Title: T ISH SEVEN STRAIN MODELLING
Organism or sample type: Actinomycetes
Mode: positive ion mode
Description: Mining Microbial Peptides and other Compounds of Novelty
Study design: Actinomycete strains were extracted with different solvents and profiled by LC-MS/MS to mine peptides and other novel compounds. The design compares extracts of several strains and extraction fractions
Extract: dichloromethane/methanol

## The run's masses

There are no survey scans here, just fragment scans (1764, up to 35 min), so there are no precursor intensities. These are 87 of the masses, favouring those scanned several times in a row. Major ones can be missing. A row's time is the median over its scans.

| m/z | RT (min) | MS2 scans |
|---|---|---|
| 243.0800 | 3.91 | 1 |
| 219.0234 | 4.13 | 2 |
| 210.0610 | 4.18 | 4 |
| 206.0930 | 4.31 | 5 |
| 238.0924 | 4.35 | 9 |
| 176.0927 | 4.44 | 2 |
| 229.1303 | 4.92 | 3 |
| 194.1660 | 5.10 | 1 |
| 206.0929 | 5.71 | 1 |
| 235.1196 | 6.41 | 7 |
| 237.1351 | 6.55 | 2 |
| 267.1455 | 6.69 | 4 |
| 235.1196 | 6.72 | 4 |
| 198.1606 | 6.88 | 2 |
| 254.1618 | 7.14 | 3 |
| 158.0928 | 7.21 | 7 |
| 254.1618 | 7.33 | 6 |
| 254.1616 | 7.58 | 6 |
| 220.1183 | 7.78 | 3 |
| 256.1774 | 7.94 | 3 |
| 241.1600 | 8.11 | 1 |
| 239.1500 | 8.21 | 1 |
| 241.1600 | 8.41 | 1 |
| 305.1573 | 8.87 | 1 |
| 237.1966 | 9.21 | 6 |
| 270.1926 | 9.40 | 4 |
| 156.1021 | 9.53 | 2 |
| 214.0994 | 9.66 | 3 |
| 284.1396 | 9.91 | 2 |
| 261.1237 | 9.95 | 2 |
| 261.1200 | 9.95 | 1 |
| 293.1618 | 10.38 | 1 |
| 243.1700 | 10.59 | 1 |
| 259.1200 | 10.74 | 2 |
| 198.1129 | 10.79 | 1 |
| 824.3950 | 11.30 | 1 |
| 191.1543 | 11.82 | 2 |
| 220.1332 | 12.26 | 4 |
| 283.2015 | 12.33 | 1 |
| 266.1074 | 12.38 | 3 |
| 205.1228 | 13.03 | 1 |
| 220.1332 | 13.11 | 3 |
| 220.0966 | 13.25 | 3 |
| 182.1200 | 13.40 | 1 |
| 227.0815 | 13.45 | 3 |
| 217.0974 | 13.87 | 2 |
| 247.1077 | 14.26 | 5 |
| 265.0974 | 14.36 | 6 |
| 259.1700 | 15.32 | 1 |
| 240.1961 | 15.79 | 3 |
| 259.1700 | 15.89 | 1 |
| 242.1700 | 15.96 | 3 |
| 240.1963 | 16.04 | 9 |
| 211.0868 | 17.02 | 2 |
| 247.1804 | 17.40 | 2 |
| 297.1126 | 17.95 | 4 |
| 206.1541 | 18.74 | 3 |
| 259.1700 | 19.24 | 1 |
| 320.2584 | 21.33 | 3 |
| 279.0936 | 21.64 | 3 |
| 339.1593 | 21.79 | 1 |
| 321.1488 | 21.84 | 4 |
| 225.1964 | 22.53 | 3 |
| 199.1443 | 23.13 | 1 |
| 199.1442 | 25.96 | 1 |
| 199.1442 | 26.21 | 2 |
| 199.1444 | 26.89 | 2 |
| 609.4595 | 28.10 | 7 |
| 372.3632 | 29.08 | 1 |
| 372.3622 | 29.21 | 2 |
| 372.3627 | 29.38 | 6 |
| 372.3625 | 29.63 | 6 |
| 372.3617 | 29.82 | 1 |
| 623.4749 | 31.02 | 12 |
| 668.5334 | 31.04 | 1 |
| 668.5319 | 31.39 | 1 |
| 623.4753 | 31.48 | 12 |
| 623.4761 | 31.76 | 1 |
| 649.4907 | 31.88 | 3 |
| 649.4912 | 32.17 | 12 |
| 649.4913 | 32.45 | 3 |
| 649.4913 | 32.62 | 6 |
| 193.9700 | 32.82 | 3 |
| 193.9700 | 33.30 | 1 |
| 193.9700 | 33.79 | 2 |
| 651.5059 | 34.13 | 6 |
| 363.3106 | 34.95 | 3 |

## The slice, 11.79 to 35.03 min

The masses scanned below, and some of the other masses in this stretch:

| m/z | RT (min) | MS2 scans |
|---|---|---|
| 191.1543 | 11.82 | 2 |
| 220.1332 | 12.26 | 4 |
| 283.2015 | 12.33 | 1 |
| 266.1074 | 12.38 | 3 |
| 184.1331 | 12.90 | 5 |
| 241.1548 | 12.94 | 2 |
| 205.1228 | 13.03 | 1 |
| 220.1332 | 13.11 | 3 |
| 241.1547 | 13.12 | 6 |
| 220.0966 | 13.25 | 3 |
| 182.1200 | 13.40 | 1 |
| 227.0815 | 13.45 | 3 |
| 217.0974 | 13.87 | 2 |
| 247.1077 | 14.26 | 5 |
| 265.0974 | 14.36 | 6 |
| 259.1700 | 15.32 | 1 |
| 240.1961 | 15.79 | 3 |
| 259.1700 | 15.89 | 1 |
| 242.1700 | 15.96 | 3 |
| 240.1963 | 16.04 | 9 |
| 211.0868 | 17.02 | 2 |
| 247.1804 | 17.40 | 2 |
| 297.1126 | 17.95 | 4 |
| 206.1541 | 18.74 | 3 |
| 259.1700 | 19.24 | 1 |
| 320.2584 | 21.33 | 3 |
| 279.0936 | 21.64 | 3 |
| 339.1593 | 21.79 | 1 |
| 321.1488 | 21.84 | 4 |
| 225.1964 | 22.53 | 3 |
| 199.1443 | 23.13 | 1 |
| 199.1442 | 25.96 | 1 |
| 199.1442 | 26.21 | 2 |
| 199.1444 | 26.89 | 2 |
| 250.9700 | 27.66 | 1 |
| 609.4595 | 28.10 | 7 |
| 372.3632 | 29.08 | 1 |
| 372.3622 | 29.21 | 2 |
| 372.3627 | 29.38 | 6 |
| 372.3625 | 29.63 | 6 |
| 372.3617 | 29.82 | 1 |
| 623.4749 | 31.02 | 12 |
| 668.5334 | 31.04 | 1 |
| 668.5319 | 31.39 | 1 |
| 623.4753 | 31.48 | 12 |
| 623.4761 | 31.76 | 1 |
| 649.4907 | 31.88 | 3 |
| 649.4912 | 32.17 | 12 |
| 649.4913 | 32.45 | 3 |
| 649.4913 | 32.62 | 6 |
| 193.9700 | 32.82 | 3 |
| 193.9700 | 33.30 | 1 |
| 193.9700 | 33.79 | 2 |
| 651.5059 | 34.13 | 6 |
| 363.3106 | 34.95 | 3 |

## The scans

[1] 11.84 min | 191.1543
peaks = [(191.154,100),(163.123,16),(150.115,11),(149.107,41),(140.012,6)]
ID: Ion formula C12H19N2+; adduct and structure open.
Fragment ions: 191.154 = precursor; 163.123 = C10H15N2+; 149.107 = C9H13N2+

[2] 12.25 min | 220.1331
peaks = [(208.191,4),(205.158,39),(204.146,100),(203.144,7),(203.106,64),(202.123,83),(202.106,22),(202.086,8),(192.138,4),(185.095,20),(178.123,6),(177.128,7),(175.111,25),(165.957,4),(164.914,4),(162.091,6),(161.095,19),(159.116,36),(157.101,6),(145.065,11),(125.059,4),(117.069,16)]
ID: Likely formula C13H17NO2 ([M+H]+, ion C13H18NO2+).
Fragment ions: 203.106 = C13H15O2+; 202.123 = C13H16NO+; 185.095 = C13H13O+; 178.123 = C11H16NO+; 177.128 = C12H17O+; 175.111 = C12H15O+; 162.091 = C10H12NO+; 161.095 = C11H13O+; 159.116 = C12H15+; 157.101 = C12H13+; 145.065 = C10H9O+; 117.069 = C9H9+

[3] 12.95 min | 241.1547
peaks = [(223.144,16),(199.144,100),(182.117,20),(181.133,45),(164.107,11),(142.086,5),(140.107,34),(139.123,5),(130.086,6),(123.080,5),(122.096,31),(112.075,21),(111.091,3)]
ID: Likely formula C12H20N2O3 ([M+H]+, ion C12H21N2O3+).
Fragment ions: 223.144 = C12H19N2O2+; 199.144 = C10H19N2O2+; 182.117 = C10H16NO2+; 181.133 = C10H17N2O+; 164.107 = C10H14NO+; 142.086 = C7H12NO2+; 139.123 = C8H15N2+; 130.086 = C6H12NO2+; 123.080 = C8H11O+; 122.096 = C8H12N+; 112.075 = C6H10NO+

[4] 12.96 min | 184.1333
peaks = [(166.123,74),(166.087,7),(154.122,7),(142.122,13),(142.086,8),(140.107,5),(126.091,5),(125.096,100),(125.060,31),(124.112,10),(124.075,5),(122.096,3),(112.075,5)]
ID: Likely formula C10H17NO2 ([M+H]+, ion C10H18NO2+).
Fragment ions: 166.123 = C10H16NO+; 154.122 = C9H16NO+; 142.122 = C8H16NO+; 142.086 = C7H12NO2+; 126.091 = C7H12NO+; 125.096 = C8H13O+; 125.060 = C7H9O2+; 124.112 = C8H14N+; 124.075 = C7H10NO+; 112.075 = C6H10NO+

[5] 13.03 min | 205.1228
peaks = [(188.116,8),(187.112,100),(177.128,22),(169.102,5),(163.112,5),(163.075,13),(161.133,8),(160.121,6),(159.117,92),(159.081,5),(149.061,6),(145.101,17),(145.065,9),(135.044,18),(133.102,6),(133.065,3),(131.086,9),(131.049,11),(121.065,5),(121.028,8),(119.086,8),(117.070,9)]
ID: Likely formula C13H16O2 ([M+H]+, ion C13H17O2+).
Candidates for C13H16O2 [M+H]+, with the chance of each: 4a-methyl-4,5,6,7,9,9a-hexahydrobenzo[f][1]benzofuran-2-one, CC12CCCC=C1CC1OC(=O)C=C1C2: 0.10; 4-methyl-7-propan-2-yl-4a,8a-dihydrochromen-2-one, CC1=CC(=O)OC2C=C(C(C)C)C=CC12: 0.09; none of these: 0.81
Fragment ions: 187.112 = C13H15O+; 177.128 = C12H17O+; 169.102 = C13H13+; 163.112 = C11H15O+; 163.075 = C10H11O2+; 161.133 = C12H17+; 159.117 = C12H15+; 159.081 = C11H11O+; 149.061 = C9H9O2+; 145.101 = C11H13+; 145.065 = C10H9O+; 135.044 = C8H7O2+; 133.102 = C10H13+; 131.086 = C10H11+; 131.049 = C9H7O+; 121.065 = C8H9O+; 121.028 = C7H5O2+; 119.086 = C9H11+; 117.070 = C9H9+

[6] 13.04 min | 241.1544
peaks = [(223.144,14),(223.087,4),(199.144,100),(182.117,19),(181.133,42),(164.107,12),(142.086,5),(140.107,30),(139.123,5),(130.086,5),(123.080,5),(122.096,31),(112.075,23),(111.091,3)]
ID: Likely formula C12H20N2O3 ([M+H]+, ion C12H21N2O3+).
Fragment ions: 223.144 = C12H19N2O2+; 199.144 = C10H19N2O2+; 182.117 = C10H16NO2+; 181.133 = C10H17N2O+; 164.107 = C10H14NO+; 142.086 = C7H12NO2+; 139.123 = C8H15N2+; 130.086 = C6H12NO2+; 123.080 = C8H11O+; 122.096 = C8H12N+; 112.075 = C6H10NO+

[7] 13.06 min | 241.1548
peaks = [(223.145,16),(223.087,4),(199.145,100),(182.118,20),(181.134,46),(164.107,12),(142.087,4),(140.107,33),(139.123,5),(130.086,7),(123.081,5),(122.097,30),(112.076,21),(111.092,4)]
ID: Likely formula C12H20N2O3 ([M+H]+, ion C12H21N2O3+).
Fragment ions: 223.145 = C12H19N2O2+; 199.145 = C10H19N2O2+; 182.118 = C10H16NO2+; 181.134 = C10H17N2O+; 164.107 = C10H14NO+; 142.087 = C7H12NO2+; 139.123 = C8H15N2+; 130.086 = C6H12NO2+; 123.081 = C8H11O+; 122.097 = C8H12N+; 112.076 = C6H10NO+

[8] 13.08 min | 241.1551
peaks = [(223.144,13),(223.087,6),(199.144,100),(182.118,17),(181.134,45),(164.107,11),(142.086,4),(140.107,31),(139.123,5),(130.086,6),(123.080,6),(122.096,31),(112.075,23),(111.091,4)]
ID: Likely formula C12H20N2O3 ([M+H]+, ion C12H21N2O3+).
Fragment ions: 223.144 = C12H19N2O2+; 199.144 = C10H19N2O2+; 182.118 = C10H16NO2+; 181.134 = C10H17N2O+; 164.107 = C10H14NO+; 142.086 = C7H12NO2+; 139.123 = C8H15N2+; 130.086 = C6H12NO2+; 123.080 = C8H11O+; 122.096 = C8H12N+; 112.075 = C6H10NO+

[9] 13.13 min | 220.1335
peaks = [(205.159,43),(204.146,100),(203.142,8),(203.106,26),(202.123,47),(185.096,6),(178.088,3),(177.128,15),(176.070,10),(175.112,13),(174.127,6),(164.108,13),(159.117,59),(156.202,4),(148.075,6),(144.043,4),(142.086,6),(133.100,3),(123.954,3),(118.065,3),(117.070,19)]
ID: Likely formula C13H17NO2 ([M+H]+, ion C13H18NO2+).
Fragment ions: 203.106 = C13H15O2+; 202.123 = C13H16NO+; 185.096 = C13H13O+; 177.128 = C12H17O+; 176.070 = C10H10NO2+; 175.112 = C12H15O+; 174.127 = C12H16N+; 164.108 = C10H14NO+; 159.117 = C12H15+; 148.075 = C9H10NO+; 142.086 = C7H12NO2+; 117.070 = C9H9+

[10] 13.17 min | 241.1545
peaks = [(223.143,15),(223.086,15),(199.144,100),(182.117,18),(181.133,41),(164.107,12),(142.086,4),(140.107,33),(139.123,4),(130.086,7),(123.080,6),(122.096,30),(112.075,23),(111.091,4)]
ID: Likely formula C12H20N2O3 ([M+H]+, ion C12H21N2O3+).
Fragment ions: 223.143 = C12H19N2O2+; 199.144 = C10H19N2O2+; 182.117 = C10H16NO2+; 181.133 = C10H17N2O+; 164.107 = C10H14NO+; 142.086 = C7H12NO2+; 139.123 = C8H15N2+; 130.086 = C6H12NO2+; 123.080 = C8H11O+; 122.096 = C8H12N+; 112.075 = C6H10NO+

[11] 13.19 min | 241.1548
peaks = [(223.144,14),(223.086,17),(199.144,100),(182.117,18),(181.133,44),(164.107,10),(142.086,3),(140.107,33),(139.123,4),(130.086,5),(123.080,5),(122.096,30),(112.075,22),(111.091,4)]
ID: Likely formula C12H20N2O3 ([M+H]+, ion C12H21N2O3+).
Fragment ions: 223.144 = C12H19N2O2+; 199.144 = C10H19N2O2+; 182.117 = C10H16NO2+; 181.133 = C10H17N2O+; 164.107 = C10H14NO+; 139.123 = C8H15N2+; 130.086 = C6H12NO2+; 123.080 = C8H11O+; 122.096 = C8H12N+; 112.075 = C6H10NO+

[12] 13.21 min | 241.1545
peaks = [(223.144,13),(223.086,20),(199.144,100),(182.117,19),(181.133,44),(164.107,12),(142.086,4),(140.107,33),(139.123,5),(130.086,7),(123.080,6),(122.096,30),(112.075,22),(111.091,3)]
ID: Likely formula C12H20N2O3 ([M+H]+, ion C12H21N2O3+).
Fragment ions: 223.144 = C12H19N2O2+; 199.144 = C10H19N2O2+; 182.117 = C10H16NO2+; 181.133 = C10H17N2O+; 164.107 = C10H14NO+; 139.123 = C8H15N2+; 130.086 = C6H12NO2+; 123.080 = C8H11O+; 122.096 = C8H12N+; 112.075 = C6H10NO+

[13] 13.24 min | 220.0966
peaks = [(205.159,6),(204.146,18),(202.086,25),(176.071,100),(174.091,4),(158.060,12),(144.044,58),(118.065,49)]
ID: Ion formula C12H14NO3+; adduct and structure open. Likely class: Indoles and derivatives.
Fragment ions: 202.086 = C12H12NO2+; 176.071 = C10H10NO2+; 174.091 = C11H12NO+; 158.060 = C10H8NO+; 144.044 = C9H6NO+; 118.065 = C8H8N+

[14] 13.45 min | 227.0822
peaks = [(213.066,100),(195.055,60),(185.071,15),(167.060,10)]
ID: Likely formula C13H10N2O2 ([M+H]+, ion C13H11N2O2+).
Fragment ions: 213.066 = C12H9N2O2+; 195.055 = C12H7N2O+; 185.071 = C11H9N2O+; 167.060 = C11H7N2+

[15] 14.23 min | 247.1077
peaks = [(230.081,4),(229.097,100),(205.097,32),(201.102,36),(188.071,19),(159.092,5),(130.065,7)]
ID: Likely formula C13H14N2O3 ([M+H]+, ion C13H15N2O3+).
Candidates for C13H14N2O3 [M+H]+, with the chance of each: N-Acetyltryptophan, CC(=O)NC(Cc1c[nH]c2ccccc12)C(=O)O: 0.13; none of these: 0.87
Fragment ions: 229.097 = C13H13N2O2+; 205.097 = C11H13N2O2+; 201.102 = C12H13N2O+; 188.071 = C11H10NO2+; 159.092 = C10H11N2+; 130.065 = C9H8N+

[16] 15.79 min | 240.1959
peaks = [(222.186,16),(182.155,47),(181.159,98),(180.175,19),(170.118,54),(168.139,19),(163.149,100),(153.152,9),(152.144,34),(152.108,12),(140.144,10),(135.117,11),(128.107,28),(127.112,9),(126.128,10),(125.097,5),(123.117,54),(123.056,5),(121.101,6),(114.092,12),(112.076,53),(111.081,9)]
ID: Ion formula C14H26NO2+; adduct and structure open.
Fragment ions: 222.186 = C14H24NO+; 182.155 = C11H20NO+; 181.159 = C12H21O+; 180.175 = C12H22N+; 170.118 = C9H16NO2+; 168.139 = C10H18NO+; 163.149 = C12H19+; 152.144 = C10H18N+; 152.108 = C9H14NO+; 140.144 = C9H18N+; 135.117 = C10H15+; 128.107 = C7H14NO+; 127.112 = C8H15O+; 126.128 = C8H16N+; 125.097 = C8H13O+; 123.117 = C9H15+; 121.101 = C9H13+; 114.092 = C6H12NO+; 112.076 = C6H10NO+; 111.081 = C7H11O+

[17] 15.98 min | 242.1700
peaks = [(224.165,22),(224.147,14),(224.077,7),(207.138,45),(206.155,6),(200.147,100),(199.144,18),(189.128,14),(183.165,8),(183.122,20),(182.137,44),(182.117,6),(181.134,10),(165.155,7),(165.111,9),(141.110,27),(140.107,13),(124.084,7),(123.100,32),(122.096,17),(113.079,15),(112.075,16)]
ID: Fragments with one fitting formula: 122.096 C8H12N+.

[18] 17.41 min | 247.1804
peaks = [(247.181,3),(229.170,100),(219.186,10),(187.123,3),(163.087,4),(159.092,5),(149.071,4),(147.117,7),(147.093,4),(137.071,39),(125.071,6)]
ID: Ion formula C15H23N2O+; adduct and structure open.
Fragment ions: 247.181 = precursor; 229.170 = C15H21N2+; 219.186 = C14H23N2+; 163.087 = C9H11N2O+; 159.092 = C10H11N2+; 149.071 = C8H9N2O+; 147.117 = C11H15+; 137.071 = C7H9N2O+; 125.071 = C6H9N2O+

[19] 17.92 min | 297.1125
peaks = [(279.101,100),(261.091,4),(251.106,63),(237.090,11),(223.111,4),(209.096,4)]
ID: Ion formula C18H17O4+; adduct and structure open.
Fragment ions: 279.101 = C18H15O3+; 261.091 = C18H13O2+; 251.106 = C17H15O2+; 237.090 = C16H13O2+

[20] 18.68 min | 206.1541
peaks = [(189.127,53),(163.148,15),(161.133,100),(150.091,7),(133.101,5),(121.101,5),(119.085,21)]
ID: Ion formula C13H20NO+; adduct and structure open.
Fragment ions: 189.127 = C13H17O+; 163.148 = C12H19+; 161.133 = C12H17+; 150.091 = C9H12NO+; 133.101 = C10H13+; 121.101 = C9H13+; 119.085 = C9H11+

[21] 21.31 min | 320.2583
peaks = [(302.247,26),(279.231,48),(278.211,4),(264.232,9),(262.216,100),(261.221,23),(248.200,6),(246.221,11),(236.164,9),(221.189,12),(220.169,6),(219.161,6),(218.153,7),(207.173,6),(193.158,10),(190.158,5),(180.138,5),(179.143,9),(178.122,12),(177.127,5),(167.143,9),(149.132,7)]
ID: Ion formula C20H34NO2+; adduct and structure open.
Fragment ions: 302.247 = C20H32NO+; 279.231 = C18H31O2+; 278.211 = C17H28NO2+; 264.232 = C17H30NO+; 262.216 = C17H28NO+; 261.221 = C18H29O+; 248.200 = C16H26NO+; 246.221 = C17H28N+; 236.164 = C14H22NO2+; 221.189 = C15H25O+; 220.169 = C14H22NO+; 218.153 = C14H20NO+; 207.173 = C14H23O+; 193.158 = C13H21O+; 190.158 = C13H20N+; 180.138 = C11H18NO+; 179.143 = C12H19O+; 178.122 = C11H16NO+; 177.127 = C12H17O+; 167.143 = C11H19O+; 149.132 = C11H17+

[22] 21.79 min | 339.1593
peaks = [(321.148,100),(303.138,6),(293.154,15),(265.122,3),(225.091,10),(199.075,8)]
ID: Ion formula C21H23O4+; adduct and structure open. Another ion of the same compound would help confirm this.
Fragment ions: 321.148 = C21H21O3+; 303.138 = C21H19O2+; 293.154 = C20H21O2+; 225.091 = C15H13O2+; 199.075 = C13H11O2+

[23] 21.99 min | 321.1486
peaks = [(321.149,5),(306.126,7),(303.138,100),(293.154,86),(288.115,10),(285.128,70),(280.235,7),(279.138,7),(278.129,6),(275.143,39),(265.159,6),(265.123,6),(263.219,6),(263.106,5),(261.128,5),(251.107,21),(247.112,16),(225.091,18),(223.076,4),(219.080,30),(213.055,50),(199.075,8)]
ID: Ion formula C21H21O3+; adduct and structure open.
Fragment ions: 321.149 = precursor; 303.138 = C21H19O2+; 293.154 = C20H21O2+; 285.128 = C21H17O+; 279.138 = C19H19O2+; 275.143 = C20H19O+; 265.159 = C19H21O+; 265.123 = C18H17O2+; 263.106 = C18H15O2+; 261.128 = C19H17O+; 251.107 = C17H15O2+; 247.112 = C18H15O+; 225.091 = C15H13O2+; 223.076 = C15H11O2+; 219.080 = C16H11O+; 213.055 = C13H9O3+; 199.075 = C13H11O2+

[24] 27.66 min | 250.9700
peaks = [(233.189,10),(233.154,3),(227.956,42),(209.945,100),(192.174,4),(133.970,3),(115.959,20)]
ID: Reads as inorganic or metal-containing ion.

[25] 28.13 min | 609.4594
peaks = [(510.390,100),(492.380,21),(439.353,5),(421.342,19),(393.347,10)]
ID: Candidate ion formulas, none certain: C33H61N4O6+ 0.09.

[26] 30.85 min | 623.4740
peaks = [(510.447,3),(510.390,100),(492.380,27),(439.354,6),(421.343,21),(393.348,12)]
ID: Tentative composition C34H63N4O6+.
Fragment ions: 439.354 = C25H47N2O4+; 421.343 = C25H45N2O3+; 393.348 = C24H45N2O2+

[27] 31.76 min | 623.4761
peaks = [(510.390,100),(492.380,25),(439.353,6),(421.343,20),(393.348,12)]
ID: Tentative composition C34H63N4O6+.
Fragment ions: 439.353 = C25H47N2O4+; 421.343 = C25H45N2O3+; 393.348 = C24H45N2O2+

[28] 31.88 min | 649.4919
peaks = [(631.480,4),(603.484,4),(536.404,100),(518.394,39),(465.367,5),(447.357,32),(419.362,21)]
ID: Candidate ion formulas, none certain: C41H65N2O4+ 0.29; C34H70N2O7P+ 0.20.

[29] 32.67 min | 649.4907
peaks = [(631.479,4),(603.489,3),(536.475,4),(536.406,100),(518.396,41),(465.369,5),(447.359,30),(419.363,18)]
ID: Candidate ion formulas, none certain: C34H70N2O7P+ 0.36.

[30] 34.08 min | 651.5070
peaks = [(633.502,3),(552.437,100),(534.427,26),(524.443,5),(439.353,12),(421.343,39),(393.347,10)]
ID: Likely formula C36H66N4O6 ([M+H]+, ion C36H67N4O6+). Likely class: Peptidomimetics.
Fragment ions: 552.437 = C31H58N3O5+; 534.427 = C31H56N3O4+; 439.353 = C25H47N2O4+; 421.343 = C25H45N2O3+; 393.347 = C24H45N2O2+

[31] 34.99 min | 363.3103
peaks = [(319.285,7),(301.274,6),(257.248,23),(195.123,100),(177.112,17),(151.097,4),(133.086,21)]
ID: 3,6,9,12-Tetraoxatetracosan-1-ol, C20H42O5, [M+H]+, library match (level 2). SMILES CCCCCCCCCCCCOCCOCCOCCOCCO The spectrum does not place double bonds or branches.
Fragment ions: 301.274 = C18H37O3+; 257.248 = C16H33O2+; 195.123 = C8H19O5+; 151.097 = C6H15O4+

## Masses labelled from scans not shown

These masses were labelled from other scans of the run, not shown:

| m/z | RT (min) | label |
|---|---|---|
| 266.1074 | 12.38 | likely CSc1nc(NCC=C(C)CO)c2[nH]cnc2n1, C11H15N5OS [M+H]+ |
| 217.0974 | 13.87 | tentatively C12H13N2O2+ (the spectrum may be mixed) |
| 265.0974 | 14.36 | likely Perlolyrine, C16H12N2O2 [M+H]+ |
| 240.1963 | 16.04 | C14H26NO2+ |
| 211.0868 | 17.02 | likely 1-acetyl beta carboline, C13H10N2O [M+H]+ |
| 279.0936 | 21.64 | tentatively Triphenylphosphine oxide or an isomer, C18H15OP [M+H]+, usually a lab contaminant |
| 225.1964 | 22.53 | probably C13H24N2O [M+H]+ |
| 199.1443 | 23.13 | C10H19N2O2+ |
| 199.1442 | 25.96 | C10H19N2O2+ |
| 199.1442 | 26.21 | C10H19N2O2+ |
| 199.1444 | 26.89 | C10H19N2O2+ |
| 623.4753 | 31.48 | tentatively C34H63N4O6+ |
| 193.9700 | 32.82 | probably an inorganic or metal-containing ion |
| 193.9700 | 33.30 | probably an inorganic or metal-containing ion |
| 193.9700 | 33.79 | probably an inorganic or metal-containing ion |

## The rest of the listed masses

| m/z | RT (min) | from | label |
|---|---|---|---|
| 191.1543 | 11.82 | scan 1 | C12H19N2+ |
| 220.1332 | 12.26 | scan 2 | probably C13H17NO2 [M+H]+ |
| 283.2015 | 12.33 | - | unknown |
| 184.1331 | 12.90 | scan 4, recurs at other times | probably C10H17NO2 [M+H]+ (perhaps background, or a peak's tail) |
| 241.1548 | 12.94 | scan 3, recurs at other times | probably C12H20N2O3 [M+H]+ (perhaps background, or a peak's tail) |
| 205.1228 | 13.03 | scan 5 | probably C13H16O2 [M+H]+ |
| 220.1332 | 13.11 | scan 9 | probably C13H17NO2 [M+H]+ |
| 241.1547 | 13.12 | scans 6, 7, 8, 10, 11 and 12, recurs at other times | probably C12H20N2O3 [M+H]+ (perhaps background, or a peak's tail) |
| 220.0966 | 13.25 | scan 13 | C12H14NO3+ |
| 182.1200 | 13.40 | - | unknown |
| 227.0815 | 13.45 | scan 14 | probably C13H10N2O2 [M+H]+ |
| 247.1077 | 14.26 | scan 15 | probably C13H14N2O3 [M+H]+ |
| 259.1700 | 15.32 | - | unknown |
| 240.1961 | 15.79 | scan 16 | C14H26NO2+ |
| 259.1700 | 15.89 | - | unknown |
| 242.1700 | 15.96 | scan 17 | unknown |
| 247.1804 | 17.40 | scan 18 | C15H23N2O+ |
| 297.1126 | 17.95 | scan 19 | C18H17O4+ |
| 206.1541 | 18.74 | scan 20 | C13H20NO+ |
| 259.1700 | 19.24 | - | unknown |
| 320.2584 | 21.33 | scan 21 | C20H34NO2+ |
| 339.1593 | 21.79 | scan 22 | probably C21H23O4+ |
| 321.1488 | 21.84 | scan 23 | C21H21O3+ |
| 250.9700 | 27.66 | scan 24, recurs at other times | probably an inorganic or metal-containing ion (perhaps background, or a peak's tail) |
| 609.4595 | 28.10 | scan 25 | unknown |
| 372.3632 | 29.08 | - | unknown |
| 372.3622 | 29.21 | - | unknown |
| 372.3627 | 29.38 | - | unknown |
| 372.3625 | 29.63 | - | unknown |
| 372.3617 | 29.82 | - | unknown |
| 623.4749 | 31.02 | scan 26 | tentatively C34H63N4O6+ |
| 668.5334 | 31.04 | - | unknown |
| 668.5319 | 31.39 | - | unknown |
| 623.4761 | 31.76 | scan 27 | tentatively C34H63N4O6+ |
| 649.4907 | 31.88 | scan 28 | unknown |
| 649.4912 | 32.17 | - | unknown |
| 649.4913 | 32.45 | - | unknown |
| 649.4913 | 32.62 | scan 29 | unknown |
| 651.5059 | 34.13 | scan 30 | probably C36H66N4O6 [M+H]+ |
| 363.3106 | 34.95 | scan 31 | putatively 3,6,9,12-Tetraoxatetracosan-1-ol or an isomer, C20H42O5 [M+H]+, usually a lab contaminant |